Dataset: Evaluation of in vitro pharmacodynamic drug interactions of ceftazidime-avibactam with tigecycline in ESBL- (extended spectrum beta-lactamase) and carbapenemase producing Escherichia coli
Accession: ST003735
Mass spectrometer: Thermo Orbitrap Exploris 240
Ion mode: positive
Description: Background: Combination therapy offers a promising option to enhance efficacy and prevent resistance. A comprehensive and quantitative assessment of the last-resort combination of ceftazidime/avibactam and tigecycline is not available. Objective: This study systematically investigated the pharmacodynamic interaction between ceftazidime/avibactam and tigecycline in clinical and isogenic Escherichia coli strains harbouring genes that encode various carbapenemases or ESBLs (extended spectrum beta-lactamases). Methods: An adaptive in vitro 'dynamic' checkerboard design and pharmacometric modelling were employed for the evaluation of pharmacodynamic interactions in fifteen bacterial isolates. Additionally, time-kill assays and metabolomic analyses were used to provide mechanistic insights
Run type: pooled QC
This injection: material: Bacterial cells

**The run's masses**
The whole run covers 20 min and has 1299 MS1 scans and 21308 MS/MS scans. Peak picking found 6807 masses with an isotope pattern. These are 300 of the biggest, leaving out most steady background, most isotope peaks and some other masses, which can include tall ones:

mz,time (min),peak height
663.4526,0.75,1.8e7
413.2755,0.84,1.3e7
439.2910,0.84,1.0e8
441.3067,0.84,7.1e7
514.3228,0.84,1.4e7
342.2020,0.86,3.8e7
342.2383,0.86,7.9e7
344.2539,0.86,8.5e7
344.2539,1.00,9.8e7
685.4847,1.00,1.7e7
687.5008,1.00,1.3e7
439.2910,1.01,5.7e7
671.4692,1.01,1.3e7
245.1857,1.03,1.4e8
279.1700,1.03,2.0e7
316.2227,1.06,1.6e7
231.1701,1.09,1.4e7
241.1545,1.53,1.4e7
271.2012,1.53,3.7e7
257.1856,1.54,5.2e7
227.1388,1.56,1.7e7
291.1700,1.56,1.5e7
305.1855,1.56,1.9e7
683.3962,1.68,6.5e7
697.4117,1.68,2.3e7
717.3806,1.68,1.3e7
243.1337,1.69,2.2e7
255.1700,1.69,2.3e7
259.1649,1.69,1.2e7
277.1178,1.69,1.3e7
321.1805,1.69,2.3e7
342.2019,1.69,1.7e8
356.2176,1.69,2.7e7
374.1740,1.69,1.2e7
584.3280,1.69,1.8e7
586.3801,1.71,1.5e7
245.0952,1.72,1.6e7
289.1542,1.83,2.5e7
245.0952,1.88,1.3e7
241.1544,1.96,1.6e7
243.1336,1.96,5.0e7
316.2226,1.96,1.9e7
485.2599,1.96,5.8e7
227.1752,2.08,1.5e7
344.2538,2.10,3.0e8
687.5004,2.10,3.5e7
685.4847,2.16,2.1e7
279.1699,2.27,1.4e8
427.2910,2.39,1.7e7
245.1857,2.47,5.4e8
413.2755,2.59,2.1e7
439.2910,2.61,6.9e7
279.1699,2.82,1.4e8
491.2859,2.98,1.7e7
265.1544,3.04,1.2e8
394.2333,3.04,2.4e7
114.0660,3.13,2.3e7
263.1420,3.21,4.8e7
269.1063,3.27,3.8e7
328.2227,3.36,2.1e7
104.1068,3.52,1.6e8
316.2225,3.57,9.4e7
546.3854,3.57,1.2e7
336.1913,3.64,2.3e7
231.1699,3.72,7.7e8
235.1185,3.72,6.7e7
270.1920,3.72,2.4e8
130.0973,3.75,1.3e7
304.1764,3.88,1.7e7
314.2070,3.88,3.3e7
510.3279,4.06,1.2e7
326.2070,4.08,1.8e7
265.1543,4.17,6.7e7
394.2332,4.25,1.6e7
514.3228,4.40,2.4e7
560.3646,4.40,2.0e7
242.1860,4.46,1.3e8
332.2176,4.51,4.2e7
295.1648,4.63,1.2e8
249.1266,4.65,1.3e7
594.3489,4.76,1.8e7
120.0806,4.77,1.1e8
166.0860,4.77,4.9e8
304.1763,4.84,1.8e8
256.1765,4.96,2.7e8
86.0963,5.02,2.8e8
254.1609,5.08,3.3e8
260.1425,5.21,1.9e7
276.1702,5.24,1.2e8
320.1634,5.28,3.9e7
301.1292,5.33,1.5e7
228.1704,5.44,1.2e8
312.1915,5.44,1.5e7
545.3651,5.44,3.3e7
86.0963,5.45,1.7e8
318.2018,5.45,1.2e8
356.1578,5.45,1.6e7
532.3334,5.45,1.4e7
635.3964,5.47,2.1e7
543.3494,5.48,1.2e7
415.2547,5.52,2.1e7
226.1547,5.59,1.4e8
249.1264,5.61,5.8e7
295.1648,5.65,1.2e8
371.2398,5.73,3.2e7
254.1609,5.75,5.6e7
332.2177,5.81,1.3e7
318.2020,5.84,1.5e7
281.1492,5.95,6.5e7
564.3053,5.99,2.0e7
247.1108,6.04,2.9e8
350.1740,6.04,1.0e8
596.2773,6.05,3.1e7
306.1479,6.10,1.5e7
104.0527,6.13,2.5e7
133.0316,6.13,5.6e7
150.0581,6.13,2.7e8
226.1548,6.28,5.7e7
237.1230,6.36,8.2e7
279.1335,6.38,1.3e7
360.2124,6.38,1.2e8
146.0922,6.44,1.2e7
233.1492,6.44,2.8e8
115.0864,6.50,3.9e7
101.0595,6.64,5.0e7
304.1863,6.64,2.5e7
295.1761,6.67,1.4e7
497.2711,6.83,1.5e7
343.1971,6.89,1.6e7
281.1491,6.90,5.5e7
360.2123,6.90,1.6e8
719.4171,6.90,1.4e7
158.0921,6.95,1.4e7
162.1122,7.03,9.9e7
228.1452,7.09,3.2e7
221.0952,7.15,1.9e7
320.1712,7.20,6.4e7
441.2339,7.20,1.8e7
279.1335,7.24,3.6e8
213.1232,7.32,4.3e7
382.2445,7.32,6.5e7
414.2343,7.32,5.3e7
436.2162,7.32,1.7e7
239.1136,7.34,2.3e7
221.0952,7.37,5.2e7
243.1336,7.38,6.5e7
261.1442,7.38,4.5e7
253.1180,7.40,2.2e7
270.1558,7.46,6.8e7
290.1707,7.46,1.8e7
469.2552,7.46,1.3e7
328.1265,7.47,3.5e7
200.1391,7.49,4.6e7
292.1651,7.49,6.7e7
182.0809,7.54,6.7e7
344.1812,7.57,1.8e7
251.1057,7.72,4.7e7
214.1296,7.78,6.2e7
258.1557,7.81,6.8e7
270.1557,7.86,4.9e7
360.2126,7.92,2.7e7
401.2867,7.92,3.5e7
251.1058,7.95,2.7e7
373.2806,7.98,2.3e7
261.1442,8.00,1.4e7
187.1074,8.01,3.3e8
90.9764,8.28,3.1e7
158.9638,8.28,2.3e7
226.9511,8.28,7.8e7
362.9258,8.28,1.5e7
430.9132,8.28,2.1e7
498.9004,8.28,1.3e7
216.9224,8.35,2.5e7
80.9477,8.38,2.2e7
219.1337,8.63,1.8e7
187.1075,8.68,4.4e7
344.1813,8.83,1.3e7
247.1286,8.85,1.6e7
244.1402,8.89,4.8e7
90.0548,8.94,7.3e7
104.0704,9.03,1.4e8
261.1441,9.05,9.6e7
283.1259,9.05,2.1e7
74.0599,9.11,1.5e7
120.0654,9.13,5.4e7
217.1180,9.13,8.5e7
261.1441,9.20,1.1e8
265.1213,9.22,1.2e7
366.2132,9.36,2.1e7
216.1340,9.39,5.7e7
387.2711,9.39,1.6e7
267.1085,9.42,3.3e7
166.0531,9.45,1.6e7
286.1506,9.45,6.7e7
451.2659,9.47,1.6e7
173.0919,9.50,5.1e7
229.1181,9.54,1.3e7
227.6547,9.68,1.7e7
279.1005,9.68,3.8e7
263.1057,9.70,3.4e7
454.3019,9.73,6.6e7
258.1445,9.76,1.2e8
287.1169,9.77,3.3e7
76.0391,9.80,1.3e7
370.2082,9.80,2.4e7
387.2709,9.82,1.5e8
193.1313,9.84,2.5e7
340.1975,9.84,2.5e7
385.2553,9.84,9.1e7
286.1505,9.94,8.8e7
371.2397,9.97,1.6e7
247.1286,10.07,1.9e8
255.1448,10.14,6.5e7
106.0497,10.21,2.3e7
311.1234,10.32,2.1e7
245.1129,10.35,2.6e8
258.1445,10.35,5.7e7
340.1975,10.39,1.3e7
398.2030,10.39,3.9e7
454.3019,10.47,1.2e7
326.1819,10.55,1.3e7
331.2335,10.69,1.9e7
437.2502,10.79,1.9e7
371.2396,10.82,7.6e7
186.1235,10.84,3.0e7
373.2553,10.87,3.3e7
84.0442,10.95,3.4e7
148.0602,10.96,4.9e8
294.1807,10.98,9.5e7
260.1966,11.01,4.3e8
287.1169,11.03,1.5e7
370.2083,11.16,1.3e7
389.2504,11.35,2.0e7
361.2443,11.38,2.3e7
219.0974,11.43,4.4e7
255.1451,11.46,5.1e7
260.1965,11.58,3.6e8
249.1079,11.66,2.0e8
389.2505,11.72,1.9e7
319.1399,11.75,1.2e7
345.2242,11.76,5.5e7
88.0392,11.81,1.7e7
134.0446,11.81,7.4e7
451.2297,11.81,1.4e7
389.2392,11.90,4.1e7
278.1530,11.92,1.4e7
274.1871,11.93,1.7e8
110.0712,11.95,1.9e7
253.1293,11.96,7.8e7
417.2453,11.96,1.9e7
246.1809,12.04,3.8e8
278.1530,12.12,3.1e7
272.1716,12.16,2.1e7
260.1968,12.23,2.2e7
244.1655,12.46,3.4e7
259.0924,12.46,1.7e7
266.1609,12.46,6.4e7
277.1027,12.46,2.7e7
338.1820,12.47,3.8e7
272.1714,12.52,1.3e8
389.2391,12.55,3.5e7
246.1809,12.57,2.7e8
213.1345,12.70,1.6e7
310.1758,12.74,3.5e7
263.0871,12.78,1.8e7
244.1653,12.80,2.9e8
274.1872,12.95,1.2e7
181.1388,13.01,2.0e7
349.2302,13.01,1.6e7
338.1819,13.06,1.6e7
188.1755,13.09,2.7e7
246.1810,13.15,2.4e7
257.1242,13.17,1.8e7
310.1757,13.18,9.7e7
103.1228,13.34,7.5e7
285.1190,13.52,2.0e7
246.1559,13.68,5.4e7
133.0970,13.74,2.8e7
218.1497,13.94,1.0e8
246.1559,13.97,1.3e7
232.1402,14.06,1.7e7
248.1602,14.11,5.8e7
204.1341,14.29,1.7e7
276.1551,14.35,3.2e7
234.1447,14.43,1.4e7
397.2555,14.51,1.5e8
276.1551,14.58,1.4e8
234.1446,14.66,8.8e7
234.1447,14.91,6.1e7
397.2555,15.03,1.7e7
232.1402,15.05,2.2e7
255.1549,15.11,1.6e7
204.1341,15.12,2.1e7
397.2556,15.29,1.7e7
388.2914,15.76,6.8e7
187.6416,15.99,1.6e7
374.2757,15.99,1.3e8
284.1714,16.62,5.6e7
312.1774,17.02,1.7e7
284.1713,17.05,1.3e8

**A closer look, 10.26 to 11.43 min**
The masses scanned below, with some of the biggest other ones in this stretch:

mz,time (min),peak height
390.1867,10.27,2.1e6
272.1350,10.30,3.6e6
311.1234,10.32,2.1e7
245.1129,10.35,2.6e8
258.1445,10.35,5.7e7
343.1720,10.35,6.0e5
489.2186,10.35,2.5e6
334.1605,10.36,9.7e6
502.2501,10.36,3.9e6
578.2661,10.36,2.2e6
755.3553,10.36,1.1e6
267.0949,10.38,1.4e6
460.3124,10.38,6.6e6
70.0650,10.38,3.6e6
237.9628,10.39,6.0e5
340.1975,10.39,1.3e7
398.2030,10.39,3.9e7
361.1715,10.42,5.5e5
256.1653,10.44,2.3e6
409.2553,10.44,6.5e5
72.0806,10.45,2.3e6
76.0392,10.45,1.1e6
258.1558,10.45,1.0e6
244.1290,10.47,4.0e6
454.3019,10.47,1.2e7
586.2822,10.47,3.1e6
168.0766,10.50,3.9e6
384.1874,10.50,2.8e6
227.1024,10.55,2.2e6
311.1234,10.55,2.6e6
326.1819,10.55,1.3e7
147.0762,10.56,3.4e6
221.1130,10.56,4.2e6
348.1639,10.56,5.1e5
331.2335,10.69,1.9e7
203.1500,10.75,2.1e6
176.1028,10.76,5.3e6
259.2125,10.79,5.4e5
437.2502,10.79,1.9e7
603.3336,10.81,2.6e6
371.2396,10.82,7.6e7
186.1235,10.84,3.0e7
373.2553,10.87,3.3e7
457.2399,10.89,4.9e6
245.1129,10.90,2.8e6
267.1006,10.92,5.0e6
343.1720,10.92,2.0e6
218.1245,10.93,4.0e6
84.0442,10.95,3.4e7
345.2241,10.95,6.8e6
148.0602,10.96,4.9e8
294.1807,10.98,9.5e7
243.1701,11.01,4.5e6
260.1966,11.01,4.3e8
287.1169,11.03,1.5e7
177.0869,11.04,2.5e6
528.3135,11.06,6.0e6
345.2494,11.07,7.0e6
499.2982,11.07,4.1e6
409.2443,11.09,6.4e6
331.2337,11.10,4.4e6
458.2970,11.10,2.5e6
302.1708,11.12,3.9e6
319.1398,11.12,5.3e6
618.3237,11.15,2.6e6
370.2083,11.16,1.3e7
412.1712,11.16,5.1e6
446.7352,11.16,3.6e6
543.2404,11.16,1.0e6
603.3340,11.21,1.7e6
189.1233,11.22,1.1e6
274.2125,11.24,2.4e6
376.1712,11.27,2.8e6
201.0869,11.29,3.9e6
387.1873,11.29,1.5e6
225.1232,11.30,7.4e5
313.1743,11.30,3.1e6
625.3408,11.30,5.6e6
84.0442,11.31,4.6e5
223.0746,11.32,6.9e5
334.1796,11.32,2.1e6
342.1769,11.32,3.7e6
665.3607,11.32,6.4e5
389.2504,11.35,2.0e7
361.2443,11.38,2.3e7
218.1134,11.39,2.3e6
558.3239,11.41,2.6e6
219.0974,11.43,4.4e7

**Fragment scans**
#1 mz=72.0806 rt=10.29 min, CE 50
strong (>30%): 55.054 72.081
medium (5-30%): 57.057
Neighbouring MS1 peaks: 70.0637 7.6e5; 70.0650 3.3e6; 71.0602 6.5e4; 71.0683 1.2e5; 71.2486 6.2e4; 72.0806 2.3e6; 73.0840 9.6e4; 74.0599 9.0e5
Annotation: Composition C4H10N+; not identified further. May be an in-source fragment.
Annotated peaks: 72.081 C4H10N+ (precursor); 55.054 C4H7+ loss of NH3

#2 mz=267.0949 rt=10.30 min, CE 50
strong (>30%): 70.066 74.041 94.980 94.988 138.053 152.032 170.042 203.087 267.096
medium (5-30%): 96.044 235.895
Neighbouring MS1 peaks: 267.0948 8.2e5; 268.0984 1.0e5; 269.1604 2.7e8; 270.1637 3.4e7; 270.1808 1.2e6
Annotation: Ion C10H16N2NaO5+, likely [M+Na]+ of C10H16N2O5; structure open. This scan alone may not settle the call.
Annotated peaks: 267.096 C10H16N2NaO5+ (precursor); 170.042 C5H9NNaO4+ loss of C5H7NO; 152.032 C5H7NNaO3+ loss of C5H9NO2; 138.053 C5H9NNaO2+ loss of C5H7NO3; 96.044 C5H6NO+ loss of C5H10NNaO4; 70.066 C4H8N+ loss of C6H8NNaO5

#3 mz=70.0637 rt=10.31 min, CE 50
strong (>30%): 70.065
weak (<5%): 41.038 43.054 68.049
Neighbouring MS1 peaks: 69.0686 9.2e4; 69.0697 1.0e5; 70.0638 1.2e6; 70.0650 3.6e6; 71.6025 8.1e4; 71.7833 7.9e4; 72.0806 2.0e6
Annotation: Best ion formula, uncertain: C4H8N+.
Annotated peaks: 70.065 C4H8N+ (precursor); 43.054 C3H7+ loss of HCN; 41.038 C3H5+ loss of CH3N

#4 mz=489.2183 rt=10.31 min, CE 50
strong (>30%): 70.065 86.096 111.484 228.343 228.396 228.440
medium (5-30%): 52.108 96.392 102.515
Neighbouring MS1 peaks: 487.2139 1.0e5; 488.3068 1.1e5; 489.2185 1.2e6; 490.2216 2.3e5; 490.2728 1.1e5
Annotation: Composition C20H33N4O10+; not identified further. This ion alone may not settle the call. Some main peaks are unassigned, so the spectrum may be mixed.

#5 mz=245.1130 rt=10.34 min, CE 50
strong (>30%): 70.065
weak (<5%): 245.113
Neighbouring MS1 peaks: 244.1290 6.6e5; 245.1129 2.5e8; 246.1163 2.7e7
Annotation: Comes out with scan 2, and the two masses fit one molecule, C10H16N2O5, as [M+Na]+ there and [M+H]+ here. That would make the ion C10H17N2O5+.
Possible structures (probability): 0.25 Prolylglutamic acid, O=C(O)CCC(NC(=O)C1CCCN1)C(=O)O as [M+H]+; 0.03 CC(CO)C(N)C(=O)NC(CCC(=O)O)C(=O)O as [M+H-H2O]+ (in silico); 0.72 none of these
Annotated peaks: 245.113 C10H17N2O5+ (precursor); 70.065 C4H8N+ loss of C6H9NO5

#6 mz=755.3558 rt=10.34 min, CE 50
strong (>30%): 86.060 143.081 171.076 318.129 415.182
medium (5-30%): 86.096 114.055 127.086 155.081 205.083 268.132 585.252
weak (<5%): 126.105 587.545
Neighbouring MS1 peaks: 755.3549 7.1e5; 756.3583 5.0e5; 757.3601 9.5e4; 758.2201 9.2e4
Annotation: Fragments with one fitting formula: 171.076 C7H11N2O3+, 155.081 C7H11N2O2+, 143.081 C6H11N2O2+, 127.086 C6H11N2O+, 114.055 C5H8NO2+, 86.096 C5H12N+, 86.060 C4H8NO+.

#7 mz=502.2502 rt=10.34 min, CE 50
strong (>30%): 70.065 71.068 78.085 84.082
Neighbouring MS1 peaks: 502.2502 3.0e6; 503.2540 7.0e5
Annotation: Composition C21H36N5O9+; not identified further. Class: Polypeptides. This scan alone may not settle the call.
Annotated peaks: 84.082 C5H10N+; 70.065 C4H8N+

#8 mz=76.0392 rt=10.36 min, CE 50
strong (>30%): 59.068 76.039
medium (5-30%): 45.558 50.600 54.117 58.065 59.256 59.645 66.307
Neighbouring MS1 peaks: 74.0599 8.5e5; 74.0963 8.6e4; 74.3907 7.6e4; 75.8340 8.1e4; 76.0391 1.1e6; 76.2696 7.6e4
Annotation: Best ion formula, uncertain: C2H6NO2+. Some main peaks are unassigned, so the spectrum may be mixed.

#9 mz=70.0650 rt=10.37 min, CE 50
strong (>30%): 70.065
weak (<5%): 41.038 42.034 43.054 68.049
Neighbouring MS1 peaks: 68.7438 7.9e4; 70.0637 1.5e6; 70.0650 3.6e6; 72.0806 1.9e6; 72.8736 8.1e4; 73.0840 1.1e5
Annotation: Composition C4H8N+; not identified further. May be an in-source fragment.
Annotated peaks: 70.065 C4H8N+ (precursor); 43.054 C3H7+ loss of HCN; 42.034 C2H4N+ loss of C2H4; 41.038 C3H5+ loss of CH3N

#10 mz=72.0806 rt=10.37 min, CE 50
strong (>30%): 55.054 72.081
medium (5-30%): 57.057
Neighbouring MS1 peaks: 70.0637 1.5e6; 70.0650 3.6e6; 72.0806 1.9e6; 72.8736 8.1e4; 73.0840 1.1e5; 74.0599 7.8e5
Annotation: Composition C4H10N+; not identified further. May be an in-source fragment.
Annotated peaks: 72.081 C4H10N+ (precursor); 55.054 C4H7+ loss of NH3

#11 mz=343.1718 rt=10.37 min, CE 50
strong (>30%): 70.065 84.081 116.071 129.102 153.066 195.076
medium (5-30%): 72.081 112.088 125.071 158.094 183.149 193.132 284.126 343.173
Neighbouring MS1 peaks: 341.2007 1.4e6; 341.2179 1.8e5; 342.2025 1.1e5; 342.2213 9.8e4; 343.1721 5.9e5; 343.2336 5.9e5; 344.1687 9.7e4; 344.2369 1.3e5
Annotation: Best ion formula, uncertain: C13H23N6O5+. This spectrum alone may not be enough to confirm it. The spectrum may be mixed.
Annotated peaks: 343.173 C13H23N6O5+ (precursor); 195.076 C9H11N2O3+ loss of C4H12N4O2; 183.149 C10H19N2O+ loss of C3H4N4O4; 153.066 C7H9N2O2+ loss of C6H14N4O3; 129.102 C6H13N2O+; 125.071 C6H9N2O+; 116.071 C5H10NO2+; 112.088 C5H10N3+; 84.081 C5H10N+; 72.081 C4H10N+; 70.065 C4H8N+

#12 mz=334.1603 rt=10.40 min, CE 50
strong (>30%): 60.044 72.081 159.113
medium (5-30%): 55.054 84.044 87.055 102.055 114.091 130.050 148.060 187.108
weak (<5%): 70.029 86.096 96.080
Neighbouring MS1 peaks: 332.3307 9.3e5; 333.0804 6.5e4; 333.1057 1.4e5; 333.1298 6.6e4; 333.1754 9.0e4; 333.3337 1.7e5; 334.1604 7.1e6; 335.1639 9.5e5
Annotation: Tentatively Ser-Val-Glu, CC(C)C(NC(=O)C(N)CO)C(=O)NC(CCC(=O)O)C(=O)O or a related isomer (C13H23N3O7, [M+H]+).
Annotated peaks: 187.108 C8H15N2O3+ loss of C5H9NO4; 159.113 C7H15N2O2+ loss of C6H9NO5; 148.060 C5H10NO4+ loss of C8H14N2O3; 130.050 C5H8NO3+; 114.091 C6H12NO+; 102.055 C4H8NO2+; 87.055 C3H7N2O+; 86.096 C5H12N+; 84.044 C4H6NO+; 72.081 C4H10N+; 60.044 C2H6NO+; 55.054 C4H7+

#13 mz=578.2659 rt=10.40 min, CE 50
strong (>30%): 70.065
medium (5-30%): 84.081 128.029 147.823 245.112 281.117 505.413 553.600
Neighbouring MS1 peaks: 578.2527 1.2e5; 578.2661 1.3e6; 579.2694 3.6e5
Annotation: Fragments with one fitting formula: 84.081 C5H10N+, 70.065 C4H8N+. Commonly read as 70.065 (proline immonium), though other structures fit. Ranked ion formulas (unconfirmed): C30H39F3N3O3S+, score 0.34.

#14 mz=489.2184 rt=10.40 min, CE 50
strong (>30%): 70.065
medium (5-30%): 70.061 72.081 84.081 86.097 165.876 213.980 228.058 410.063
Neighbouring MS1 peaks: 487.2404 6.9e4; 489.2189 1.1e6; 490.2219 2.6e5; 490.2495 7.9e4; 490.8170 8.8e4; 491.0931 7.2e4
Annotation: Ion C20H33N4O10+, likely [2M+H]+ of C10H16N2O5; structure open. This ion alone may not settle the call.
Annotated peaks: 86.097 C5H12N+; 84.081 C5H10N+; 72.081 C4H10N+; 70.065 C4H8N+

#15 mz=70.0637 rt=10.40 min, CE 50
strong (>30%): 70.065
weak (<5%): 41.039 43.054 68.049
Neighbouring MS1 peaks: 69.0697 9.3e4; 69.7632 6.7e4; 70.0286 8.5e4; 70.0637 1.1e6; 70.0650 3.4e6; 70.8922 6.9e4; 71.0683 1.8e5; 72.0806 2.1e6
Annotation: Best ion formula, uncertain: C4H8N+.
Annotated peaks: 70.065 C4H8N+ (precursor); 43.054 C3H7+ loss of HCN; 41.039 C3H5+ loss of CH3N

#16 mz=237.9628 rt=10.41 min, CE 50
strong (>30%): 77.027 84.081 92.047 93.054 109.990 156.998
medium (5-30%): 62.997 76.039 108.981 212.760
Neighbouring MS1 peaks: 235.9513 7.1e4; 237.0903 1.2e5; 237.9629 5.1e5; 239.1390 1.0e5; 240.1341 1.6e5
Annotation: Unassigned.

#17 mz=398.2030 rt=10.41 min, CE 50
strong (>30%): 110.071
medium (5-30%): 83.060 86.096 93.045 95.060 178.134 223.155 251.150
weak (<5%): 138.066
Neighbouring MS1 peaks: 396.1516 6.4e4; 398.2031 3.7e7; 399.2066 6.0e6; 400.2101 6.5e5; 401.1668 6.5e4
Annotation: Tentatively CCC(C)C(NC(=O)C(N)Cc1cnc[nH]1)C(=O)NC(CCC(=O)O)C(=O)O or a related isomer (C17H27N5O6, [M+H]+).
Possible structures for C17H27N5O6 [M+H]+ (probability): 0.40 CCC(C)C(NC(=O)C(N)Cc1cnc[nH]1)C(=O)NC(CCC(=O)O)C(=O)O; 0.08 CC(C)CC(NC(=O)C(N)Cc1cnc[nH]1)C(=O)NC(CCC(=O)O)C(=O)O; 0.52 none of these
Annotated peaks: 251.150 C12H19N4O2+ loss of C5H9NO4; 223.155 C11H19N4O+ loss of C6H9NO5; 178.134 C10H16N3+; 110.071 C5H8N3+; 95.060 C5H7N2+; 93.045 C5H5N2+; 86.096 C5H12N+; 83.060 C4H7N2+

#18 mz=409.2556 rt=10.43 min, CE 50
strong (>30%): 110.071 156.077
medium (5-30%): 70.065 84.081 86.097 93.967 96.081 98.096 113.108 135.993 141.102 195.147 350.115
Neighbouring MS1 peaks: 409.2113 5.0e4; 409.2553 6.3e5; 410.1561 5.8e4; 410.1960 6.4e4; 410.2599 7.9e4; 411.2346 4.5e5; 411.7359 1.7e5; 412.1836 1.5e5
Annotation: Best ion formula, uncertain: C19H33N6O4+.
Annotated peaks: 156.077 C6H10N3O2+; 141.102 C7H13N2O+; 113.108 C6H13N2+; 110.071 C5H8N3+; 98.096 C6H12N+; 96.081 C6H10N+; 86.097 C5H12N+; 84.081 C5H10N+; 70.065 C4H8N+

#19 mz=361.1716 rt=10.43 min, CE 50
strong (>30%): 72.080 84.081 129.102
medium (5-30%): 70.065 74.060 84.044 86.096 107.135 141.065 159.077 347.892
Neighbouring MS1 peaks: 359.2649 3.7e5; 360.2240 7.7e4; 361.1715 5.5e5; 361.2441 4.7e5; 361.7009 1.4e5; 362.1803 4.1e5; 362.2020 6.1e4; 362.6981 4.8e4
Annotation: Best ion formula, uncertain: C14H25N4O7+. This spectrum alone may not be enough to confirm it.
Annotated peaks: 159.077 C6H11N2O3+; 141.065 C6H9N2O2+; 129.102 C6H13N2O+; 86.096 C5H12N+; 84.081 C5H10N+; 84.044 C4H6NO+; 74.060 C3H8NO+; 72.080 C4H10N+; 70.065 C4H8N+

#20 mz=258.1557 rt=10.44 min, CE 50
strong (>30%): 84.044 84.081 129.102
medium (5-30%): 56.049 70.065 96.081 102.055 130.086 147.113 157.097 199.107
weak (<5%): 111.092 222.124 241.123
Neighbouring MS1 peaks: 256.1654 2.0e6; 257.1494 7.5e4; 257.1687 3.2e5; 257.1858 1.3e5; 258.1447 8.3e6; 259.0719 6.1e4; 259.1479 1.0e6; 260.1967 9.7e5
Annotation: Best ion formula, uncertain: C10H20N5O3+. The spectrum may be mixed.
Annotated peaks: 199.107 C9H15N2O3+ loss of CH5N3; 157.097 C7H13N2O2+ loss of C3H7N3O; 147.113 C6H15N2O2+ loss of C4H5N3O; 130.086 C6H12NO2+ loss of C4H8N4O; 129.102 C6H13N2O+ loss of C4H7N3O2; 102.055 C4H8NO2+ loss of C6H12N4O; 96.081 C6H10N+ loss of C4H10N4O3; 84.081 C5H10N+ loss of C5H10N4O3; 84.044 C4H6NO+ loss of C6H14N4O2; 70.065 C4H8N+ loss of C6H12N4O3; 56.049 C3H6N+

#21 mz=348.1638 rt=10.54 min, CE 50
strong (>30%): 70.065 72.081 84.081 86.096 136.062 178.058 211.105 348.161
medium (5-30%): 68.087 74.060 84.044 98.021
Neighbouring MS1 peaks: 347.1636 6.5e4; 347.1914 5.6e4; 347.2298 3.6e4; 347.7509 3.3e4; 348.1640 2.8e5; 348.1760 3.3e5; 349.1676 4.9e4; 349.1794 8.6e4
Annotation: Tentatively CCC(C)C(NC(=O)CN)C(=O)NC(Cc1cnc[nH]1)C(=O)O or a related isomer (C14H23N5O4, [M+Na]+). This ion alone may not settle the call. The spectrum may be mixed.
Annotated peaks: 348.161 C14H23N5NaO4+ (precursor); 211.105 C8H16N2NaO3+ loss of C6H7N3O; 178.058 C6H9N3NaO2+ loss of C8H14N2O2; 136.062 C5H6N5+; 98.021 C2H5NNaO2+; 86.096 C5H12N+; 84.081 C5H10N+; 84.044 C4H6NO+; 74.060 C3H8NO+; 72.081 C4H10N+; 70.065 C4H8N+

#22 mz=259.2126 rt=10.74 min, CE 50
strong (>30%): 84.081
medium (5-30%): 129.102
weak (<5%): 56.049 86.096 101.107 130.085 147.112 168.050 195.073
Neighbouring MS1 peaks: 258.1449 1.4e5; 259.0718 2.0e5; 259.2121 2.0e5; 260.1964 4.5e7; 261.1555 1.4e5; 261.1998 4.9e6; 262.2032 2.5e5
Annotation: Fragments with one fitting formula: 129.102 C6H13N2O+, 84.081 C5H10N+. Commonly read as 84.081 (lysine or pipecolate immonium), though other structures fit.

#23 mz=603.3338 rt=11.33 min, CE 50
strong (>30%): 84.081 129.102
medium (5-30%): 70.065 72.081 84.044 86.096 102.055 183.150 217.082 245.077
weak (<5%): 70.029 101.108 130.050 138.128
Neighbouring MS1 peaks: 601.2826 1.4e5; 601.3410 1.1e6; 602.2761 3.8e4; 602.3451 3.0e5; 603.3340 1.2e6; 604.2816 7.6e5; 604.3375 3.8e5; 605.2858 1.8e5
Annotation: Composition C26H47N6O10+; not identified further.
Annotated peaks: 245.077 C9H13N2O6+; 217.082 C8H13N2O5+; 138.128 C9H16N+; 130.050 C5H8NO3+; 129.102 C6H13N2O+; 102.055 C4H8NO2+; 86.096 C5H12N+; 84.081 C5H10N+; 84.044 C4H6NO+; 72.081 C4H10N+; 70.065 C4H8N+

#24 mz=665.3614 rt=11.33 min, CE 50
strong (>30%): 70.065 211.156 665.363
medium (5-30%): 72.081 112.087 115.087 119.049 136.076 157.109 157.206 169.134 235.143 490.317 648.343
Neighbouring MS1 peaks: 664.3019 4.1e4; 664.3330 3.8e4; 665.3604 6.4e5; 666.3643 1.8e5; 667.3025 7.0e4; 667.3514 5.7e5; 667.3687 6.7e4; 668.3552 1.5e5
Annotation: Ion C30H49N8O9+, likely [M+H]+ of C30H48N8O9; structure open. Class: Polypeptides.
Possible structures for C30H48N8O9 [M+H]+ (probability): 0.19 CC(C)C(NC(=O)C(N)CCCNC(=N)N)C(=O)NC(Cc1ccc(O)cc1)C(=O)NC(C(=O)NC(CCC(=O)O)C(=O)O)C(C)C (in silico); 0.81 none of these
Annotated peaks: 665.363 C30H49N8O9+ (precursor); 211.156 C10H19N4O+; 169.134 C9H17N2O+; 157.109 C6H13N4O+; 136.076 C8H10NO+; 119.049 C8H7O+; 115.087 C5H11N2O+; 112.087 C5H10N3+; 72.081 C4H10N+; 70.065 C4H8N+

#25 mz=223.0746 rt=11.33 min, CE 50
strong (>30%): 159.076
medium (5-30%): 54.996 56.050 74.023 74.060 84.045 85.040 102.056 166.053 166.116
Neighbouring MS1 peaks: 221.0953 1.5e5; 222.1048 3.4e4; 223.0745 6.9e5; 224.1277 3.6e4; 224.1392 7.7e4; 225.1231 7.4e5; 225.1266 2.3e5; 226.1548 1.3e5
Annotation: Ion C7H15N2O4S+, likely [M+H]+ of C7H14N2O4S; structure open. Class: Carboxylic acids and derivatives.
Possible structures for C7H14N2O4S [M+H]+ (probability): 0.13 CS(=O)CCC(NC(=O)CN)C(=O)O (in silico); 0.07 2-[[(2S)-2-amino-4-methylsulfinylbutanoyl]amino]acetic acid, CS(=O)CCC(N)C(=O)NCC(=O)O (in silico); 0.80 none of these
Annotated peaks: 166.053 C5H12NO3S+ loss of C2H3NO; 159.076 C6H11N2O3+ loss of CH4OS; 102.056 C4H8NO2+ loss of C3H7NO2S; 85.040 C3H5N2O+ loss of C4H10O3S; 84.045 C4H6NO+ loss of C3H9NO3S; 74.060 C3H8NO+ loss of C4H7NO3S; 74.023 C2H4NO2+ loss of C5H11NO2S; 56.050 C3H6N+ loss of C4H9NO4S

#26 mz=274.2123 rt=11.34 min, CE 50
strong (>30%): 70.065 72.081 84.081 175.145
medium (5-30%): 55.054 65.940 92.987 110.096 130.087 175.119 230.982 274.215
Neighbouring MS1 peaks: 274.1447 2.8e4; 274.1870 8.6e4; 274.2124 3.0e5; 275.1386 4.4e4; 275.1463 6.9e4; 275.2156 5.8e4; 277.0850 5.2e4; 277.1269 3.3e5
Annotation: Ion C13H28N3O3+, likely [M+H]+ of C13H27N3O3; structure open. Class: Carboxylic acids and derivatives.
Possible structures for C13H27N3O3 [M+H]+ (probability): 0.19 CC(C)C(N)C(=O)NC(CCCCN(C)C)C(=O)O (in silico); 0.81 none of these
Annotated peaks: 274.215 C13H28N3O3+ (precursor); 175.145 C8H19N2O2+ loss of C5H9NO; 130.087 C6H12NO2+ loss of C7H16N2O; 110.096 C7H12N+ loss of C6H16N2O3; 84.081 C5H10N+ loss of C8H18N2O3; 72.081 C4H10N+; 70.065 C4H8N+; 55.054 C4H7+

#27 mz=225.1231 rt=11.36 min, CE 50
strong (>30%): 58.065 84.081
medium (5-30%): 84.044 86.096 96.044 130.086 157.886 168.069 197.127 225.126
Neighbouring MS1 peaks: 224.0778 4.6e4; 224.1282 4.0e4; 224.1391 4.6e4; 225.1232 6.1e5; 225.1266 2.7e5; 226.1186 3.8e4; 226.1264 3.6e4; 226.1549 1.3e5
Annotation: Composition C11H17N2O3+; not identified further. Class: Carboxylic acids and derivatives. May be an in-source fragment.
Annotated peaks: 130.086 C6H12NO2+ loss of C5H5NO; 96.044 C5H6NO+ loss of C6H11NO2; 86.096 C5H12N+ loss of C6H5NO3; 84.081 C5H10N+ loss of C6H7NO3; 84.044 C4H6NO+ loss of C7H11NO2; 58.065 C3H8N+ loss of C8H9NO3

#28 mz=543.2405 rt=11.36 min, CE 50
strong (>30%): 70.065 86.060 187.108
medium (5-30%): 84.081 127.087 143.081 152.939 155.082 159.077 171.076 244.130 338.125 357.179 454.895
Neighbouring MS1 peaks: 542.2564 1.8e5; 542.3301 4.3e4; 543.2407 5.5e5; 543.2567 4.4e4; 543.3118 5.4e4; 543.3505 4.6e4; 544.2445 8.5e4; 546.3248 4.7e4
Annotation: Ion C22H35N6O10+, likely [M+H]+ of C22H34N6O10; structure open.
Annotated peaks: 187.108 C8H15N2O3+; 171.076 C7H11N2O3+; 159.077 C6H11N2O3+; 155.082 C7H11N2O2+; 143.081 C6H11N2O2+; 127.087 C6H11N2O+; 86.060 C4H8NO+; 84.081 C5H10N+; 70.065 C4H8N+

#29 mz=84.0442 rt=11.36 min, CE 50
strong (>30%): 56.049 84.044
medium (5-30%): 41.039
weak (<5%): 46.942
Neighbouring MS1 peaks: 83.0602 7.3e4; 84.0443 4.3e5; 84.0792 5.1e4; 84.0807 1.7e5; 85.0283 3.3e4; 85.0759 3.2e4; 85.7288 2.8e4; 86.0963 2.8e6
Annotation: Composition C4H6NO+; not identified further. May be an in-source fragment.
Annotated peaks: 84.044 C4H6NO+ (precursor); 56.049 C3H6N+ loss of CO; 41.039 C3H5+ loss of HNCO

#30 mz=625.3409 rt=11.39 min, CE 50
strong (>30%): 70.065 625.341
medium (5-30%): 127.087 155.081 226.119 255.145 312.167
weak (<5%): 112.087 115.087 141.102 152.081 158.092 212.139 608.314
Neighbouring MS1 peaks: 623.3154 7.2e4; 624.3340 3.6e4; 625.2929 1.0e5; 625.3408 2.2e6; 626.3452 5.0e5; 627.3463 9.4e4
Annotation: Ion C26H45N10O8+, likely [M+H]+ of C26H44N10O8; structure open.
Annotated peaks: 625.341 C26H45N10O8+ (precursor); 255.145 C11H19N4O3+; 226.119 C10H16N3O3+; 155.081 C7H11N2O2+; 127.087 C6H11N2O+; 115.087 C5H11N2O+; 70.065 C4H8N+

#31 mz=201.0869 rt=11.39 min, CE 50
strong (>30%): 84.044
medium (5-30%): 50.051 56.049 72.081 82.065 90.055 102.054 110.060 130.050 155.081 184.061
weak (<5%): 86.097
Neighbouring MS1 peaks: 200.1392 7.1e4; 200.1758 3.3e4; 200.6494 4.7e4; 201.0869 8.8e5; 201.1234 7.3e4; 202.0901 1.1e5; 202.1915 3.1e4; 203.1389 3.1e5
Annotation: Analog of Gamma-Glutamylalanine (CC(NC(=O)CCC(N)C(=O)O)C(=O)O); mass difference -18.0106, -H2O. Ion formula C8H13N2O4+. The link is tentative.
Annotated peaks: 184.061 C8H10NO4+ loss of NH3; 155.081 C7H11N2O2+ loss of CH2O2; 130.050 C5H8NO3+ loss of C3H5NO; 110.060 C6H8NO+ loss of C2H5NO3; 102.054 C4H8NO2+ loss of C4H5NO2; 90.055 C3H8NO2+ loss of C5H5NO2; 84.044 C4H6NO+ loss of C4H7NO3; 82.065 C5H8N+ loss of C3H5NO4; 56.049 C3H6N+ loss of C5H7NO4

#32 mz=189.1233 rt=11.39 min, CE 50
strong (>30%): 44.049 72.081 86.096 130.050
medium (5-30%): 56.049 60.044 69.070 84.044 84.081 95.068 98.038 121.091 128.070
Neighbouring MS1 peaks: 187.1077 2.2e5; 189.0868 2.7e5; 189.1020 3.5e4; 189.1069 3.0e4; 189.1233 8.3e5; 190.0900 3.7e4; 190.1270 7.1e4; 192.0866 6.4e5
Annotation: Composition C8H17N2O3+; not identified further. May be an in-source fragment.
Annotated peaks: 130.050 C5H8NO3+ loss of C3H9N; 128.070 C6H10NO2+ loss of C2H7NO; 86.096 C5H12N+ loss of C3H5NO3; 84.081 C5H10N+ loss of C3H7NO3; 84.044 C4H6NO+ loss of C4H11NO2; 72.081 C4H10N+ loss of C4H7NO3; 69.070 C5H9+ loss of C3H8N2O3; 60.044 C2H6NO+ loss of C6H11NO2; 56.049 C3H6N+ loss of C5H11NO3; 44.049 C2H6N+ loss of C6H11NO3

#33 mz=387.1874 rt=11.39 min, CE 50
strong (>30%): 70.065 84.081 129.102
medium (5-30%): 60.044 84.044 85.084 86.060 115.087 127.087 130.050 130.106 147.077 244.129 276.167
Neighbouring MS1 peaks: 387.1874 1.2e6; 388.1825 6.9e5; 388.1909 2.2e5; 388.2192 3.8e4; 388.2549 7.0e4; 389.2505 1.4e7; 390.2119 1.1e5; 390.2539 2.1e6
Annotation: Ion C16H27N4O7+, likely [M+H]+ of C16H26N4O7; structure open.
Annotated peaks: 244.129 C10H18N3O4+ loss of C6H9NO3; 147.077 C5H11N2O3+; 130.050 C5H8NO3+; 129.102 C6H13N2O+; 127.087 C6H11N2O+; 115.087 C5H11N2O+; 86.060 C4H8NO+; 84.081 C5H10N+; 84.044 C4H6NO+; 70.065 C4H8N+; 60.044 C2H6NO+

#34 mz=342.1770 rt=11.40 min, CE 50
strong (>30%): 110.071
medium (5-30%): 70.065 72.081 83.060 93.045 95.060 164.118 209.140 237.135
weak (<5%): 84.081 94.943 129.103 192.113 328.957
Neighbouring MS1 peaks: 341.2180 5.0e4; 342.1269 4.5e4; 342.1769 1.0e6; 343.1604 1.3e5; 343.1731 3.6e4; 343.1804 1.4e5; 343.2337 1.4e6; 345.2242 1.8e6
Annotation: Ion C14H24N5O5+, likely [M+H]+ of C14H23N5O5; structure open. Class: Polypeptides.
Possible structures for C14H23N5O5 [M+H]+ (probability): 0.48 CC(C)C(NC(=O)C(N)Cc1cnc[nH]1)C(=O)NC(CO)C(=O)O; 0.52 none of these
Annotated peaks: 237.135 C11H17N4O2+ loss of C3H7NO3; 209.140 C10H17N4O+ loss of C4H7NO4; 164.118 C9H14N3+ loss of C5H10N2O5; 110.071 C5H8N3+; 95.060 C5H7N2+; 93.045 C5H5N2+; 84.081 C5H10N+; 83.060 C4H7N2+; 72.081 C4H10N+; 70.065 C4H8N+

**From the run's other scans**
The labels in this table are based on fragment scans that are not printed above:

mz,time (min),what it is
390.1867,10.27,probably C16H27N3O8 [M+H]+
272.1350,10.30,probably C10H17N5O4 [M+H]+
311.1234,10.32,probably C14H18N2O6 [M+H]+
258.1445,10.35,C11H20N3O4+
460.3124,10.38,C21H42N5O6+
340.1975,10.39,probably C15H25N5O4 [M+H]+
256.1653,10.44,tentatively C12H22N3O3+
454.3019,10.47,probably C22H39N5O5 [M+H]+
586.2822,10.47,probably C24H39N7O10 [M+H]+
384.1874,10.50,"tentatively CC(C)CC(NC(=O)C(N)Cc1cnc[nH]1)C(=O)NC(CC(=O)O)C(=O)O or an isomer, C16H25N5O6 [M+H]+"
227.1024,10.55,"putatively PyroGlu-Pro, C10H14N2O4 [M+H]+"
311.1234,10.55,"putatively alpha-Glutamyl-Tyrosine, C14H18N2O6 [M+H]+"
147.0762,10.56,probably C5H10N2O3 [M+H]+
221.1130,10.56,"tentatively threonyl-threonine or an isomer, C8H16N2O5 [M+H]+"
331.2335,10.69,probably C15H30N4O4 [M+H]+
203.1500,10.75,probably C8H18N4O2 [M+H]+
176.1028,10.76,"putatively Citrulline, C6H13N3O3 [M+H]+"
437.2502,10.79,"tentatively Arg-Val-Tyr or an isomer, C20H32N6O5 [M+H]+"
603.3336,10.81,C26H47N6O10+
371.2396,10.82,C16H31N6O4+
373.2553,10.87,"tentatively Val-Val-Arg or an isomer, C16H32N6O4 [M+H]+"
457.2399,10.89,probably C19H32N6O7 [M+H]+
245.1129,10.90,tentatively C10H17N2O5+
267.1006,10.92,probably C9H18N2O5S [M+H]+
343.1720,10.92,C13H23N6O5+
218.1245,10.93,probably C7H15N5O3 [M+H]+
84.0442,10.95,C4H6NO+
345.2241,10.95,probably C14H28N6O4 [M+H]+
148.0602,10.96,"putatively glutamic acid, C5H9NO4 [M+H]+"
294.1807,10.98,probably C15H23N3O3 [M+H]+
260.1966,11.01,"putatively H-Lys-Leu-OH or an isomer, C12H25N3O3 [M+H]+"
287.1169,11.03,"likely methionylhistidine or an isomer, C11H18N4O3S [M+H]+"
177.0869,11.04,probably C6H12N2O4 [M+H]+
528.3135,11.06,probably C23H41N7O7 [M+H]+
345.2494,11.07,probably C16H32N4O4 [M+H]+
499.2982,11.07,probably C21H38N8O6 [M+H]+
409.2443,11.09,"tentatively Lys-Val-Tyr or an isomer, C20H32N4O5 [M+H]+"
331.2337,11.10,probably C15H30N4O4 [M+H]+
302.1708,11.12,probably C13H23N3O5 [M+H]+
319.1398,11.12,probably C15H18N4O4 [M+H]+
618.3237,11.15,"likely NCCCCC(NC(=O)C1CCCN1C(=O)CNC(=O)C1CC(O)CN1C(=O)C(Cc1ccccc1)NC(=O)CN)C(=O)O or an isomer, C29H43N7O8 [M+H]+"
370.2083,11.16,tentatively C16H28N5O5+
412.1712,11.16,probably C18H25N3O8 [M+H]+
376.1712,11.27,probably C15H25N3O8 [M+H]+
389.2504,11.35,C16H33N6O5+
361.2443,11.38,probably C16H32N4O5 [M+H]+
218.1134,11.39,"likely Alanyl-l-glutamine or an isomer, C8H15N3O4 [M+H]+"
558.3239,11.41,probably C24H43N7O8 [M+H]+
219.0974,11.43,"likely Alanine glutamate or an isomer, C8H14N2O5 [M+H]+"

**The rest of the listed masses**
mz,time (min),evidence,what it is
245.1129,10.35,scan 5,probably C10H16N2O5 [M+H]+
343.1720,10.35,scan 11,tentatively C13H23N6O5+ (the spectrum may be mixed)
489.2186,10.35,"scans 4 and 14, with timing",probably [2M+H]+ of the molecule that gives 245.1129 (C10H16N2O5)
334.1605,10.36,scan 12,"tentatively Ser-Val-Glu or an isomer, C13H23N3O7 [M+H]+"
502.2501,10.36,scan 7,probably C21H36N5O9+
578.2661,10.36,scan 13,unlabelled
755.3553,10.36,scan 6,unlabelled
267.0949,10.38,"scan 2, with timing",probably [M+Na]+ of the molecule that gives 245.1129 (C10H16N2O5)
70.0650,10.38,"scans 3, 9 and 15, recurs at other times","tentatively C4H8N+ (perhaps background, or a peak's tail)"
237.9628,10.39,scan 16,unlabelled
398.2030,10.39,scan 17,"tentatively CCC(C)C(NC(=O)C(N)Cc1cnc[nH]1)C(=O)NC(CCC(=O)O)C(=O)O or an isomer, C17H27N5O6 [M+H]+"
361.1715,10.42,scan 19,tentatively C14H25N4O7+
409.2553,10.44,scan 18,tentatively C19H33N6O4+
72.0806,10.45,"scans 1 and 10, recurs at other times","C4H10N+ (perhaps background, or a peak's tail)"
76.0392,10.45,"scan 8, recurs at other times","tentatively C2H6NO2+ (the spectrum may be mixed) (perhaps background, or a peak's tail)"
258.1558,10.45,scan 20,tentatively C10H20N5O3+ (the spectrum may be mixed)
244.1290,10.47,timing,probably [M+NH4]+ of the molecule that gives 227.1024 (putatively PyroGlu-Pro)
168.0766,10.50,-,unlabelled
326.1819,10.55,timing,probably [M+H]+ of the molecule that gives 348.1639 (tentatively CCC(C)C(NC(=O)CN)C(=O)NC(Cc1cnc[nH]1)C(=O)O or an isomer)
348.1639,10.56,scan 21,"tentatively CCC(C)C(NC(=O)CN)C(=O)NC(Cc1cnc[nH]1)C(=O)O or an isomer, C14H23N5O4 [M+Na]+ (the spectrum may be mixed)"
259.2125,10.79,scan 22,unlabelled
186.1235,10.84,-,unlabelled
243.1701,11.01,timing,probably [M+H-NH3]+ of the molecule that gives 260.1966 (putatively H-Lys-Leu-OH or an isomer)
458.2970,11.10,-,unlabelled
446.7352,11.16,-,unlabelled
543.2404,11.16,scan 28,probably C22H34N6O10 [M+H]+
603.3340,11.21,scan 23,C26H47N6O10+
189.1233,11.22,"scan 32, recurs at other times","C8H17N2O3+ (perhaps background, or a peak's tail)"
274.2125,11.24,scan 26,probably C13H27N3O3 [M+H]+
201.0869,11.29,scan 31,C8H13N2O4+
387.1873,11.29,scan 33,probably C16H26N4O7 [M+H]+
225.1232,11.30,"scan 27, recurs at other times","C11H17N2O3+ (perhaps background, or a peak's tail)"
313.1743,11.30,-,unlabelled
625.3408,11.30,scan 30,probably C26H44N10O8 [M+H]+
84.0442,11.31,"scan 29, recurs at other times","C4H6NO+ (perhaps background, or a peak's tail)"
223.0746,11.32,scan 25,probably C7H14N2O4S [M+H]+
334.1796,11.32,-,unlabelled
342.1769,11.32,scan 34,probably C14H23N5O5 [M+H]+
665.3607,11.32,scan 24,probably C30H48N8O9 [M+H]+

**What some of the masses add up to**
- At 10.35 min, 3 masses probably come from one molecule, C10H16N2O5: 245.1129 [M+H]+, 267.0949 [M+Na]+ and 489.2186 [2M+H]+.
- At 10.55 min, 2 masses probably come from one molecule, putatively PyroGlu-Pro (C10H14N2O4): 227.1024 [M+H]+ and 244.1290 [M+NH4]+.
- At 10.56 min, 2 masses probably come from one molecule, tentatively CCC(C)C(NC(=O)CN)C(=O)NC(Cc1cnc[nH]1)C(=O)O or an isomer (C14H23N5O4): 348.1639 [M+Na]+ and 326.1819 [M+H]+.
- At 11.01 min, 2 masses probably come from one molecule, putatively H-Lys-Leu-OH or an isomer (C12H25N3O3): 260.1966 [M+H]+ and 243.1701 [M+H-NH3]+.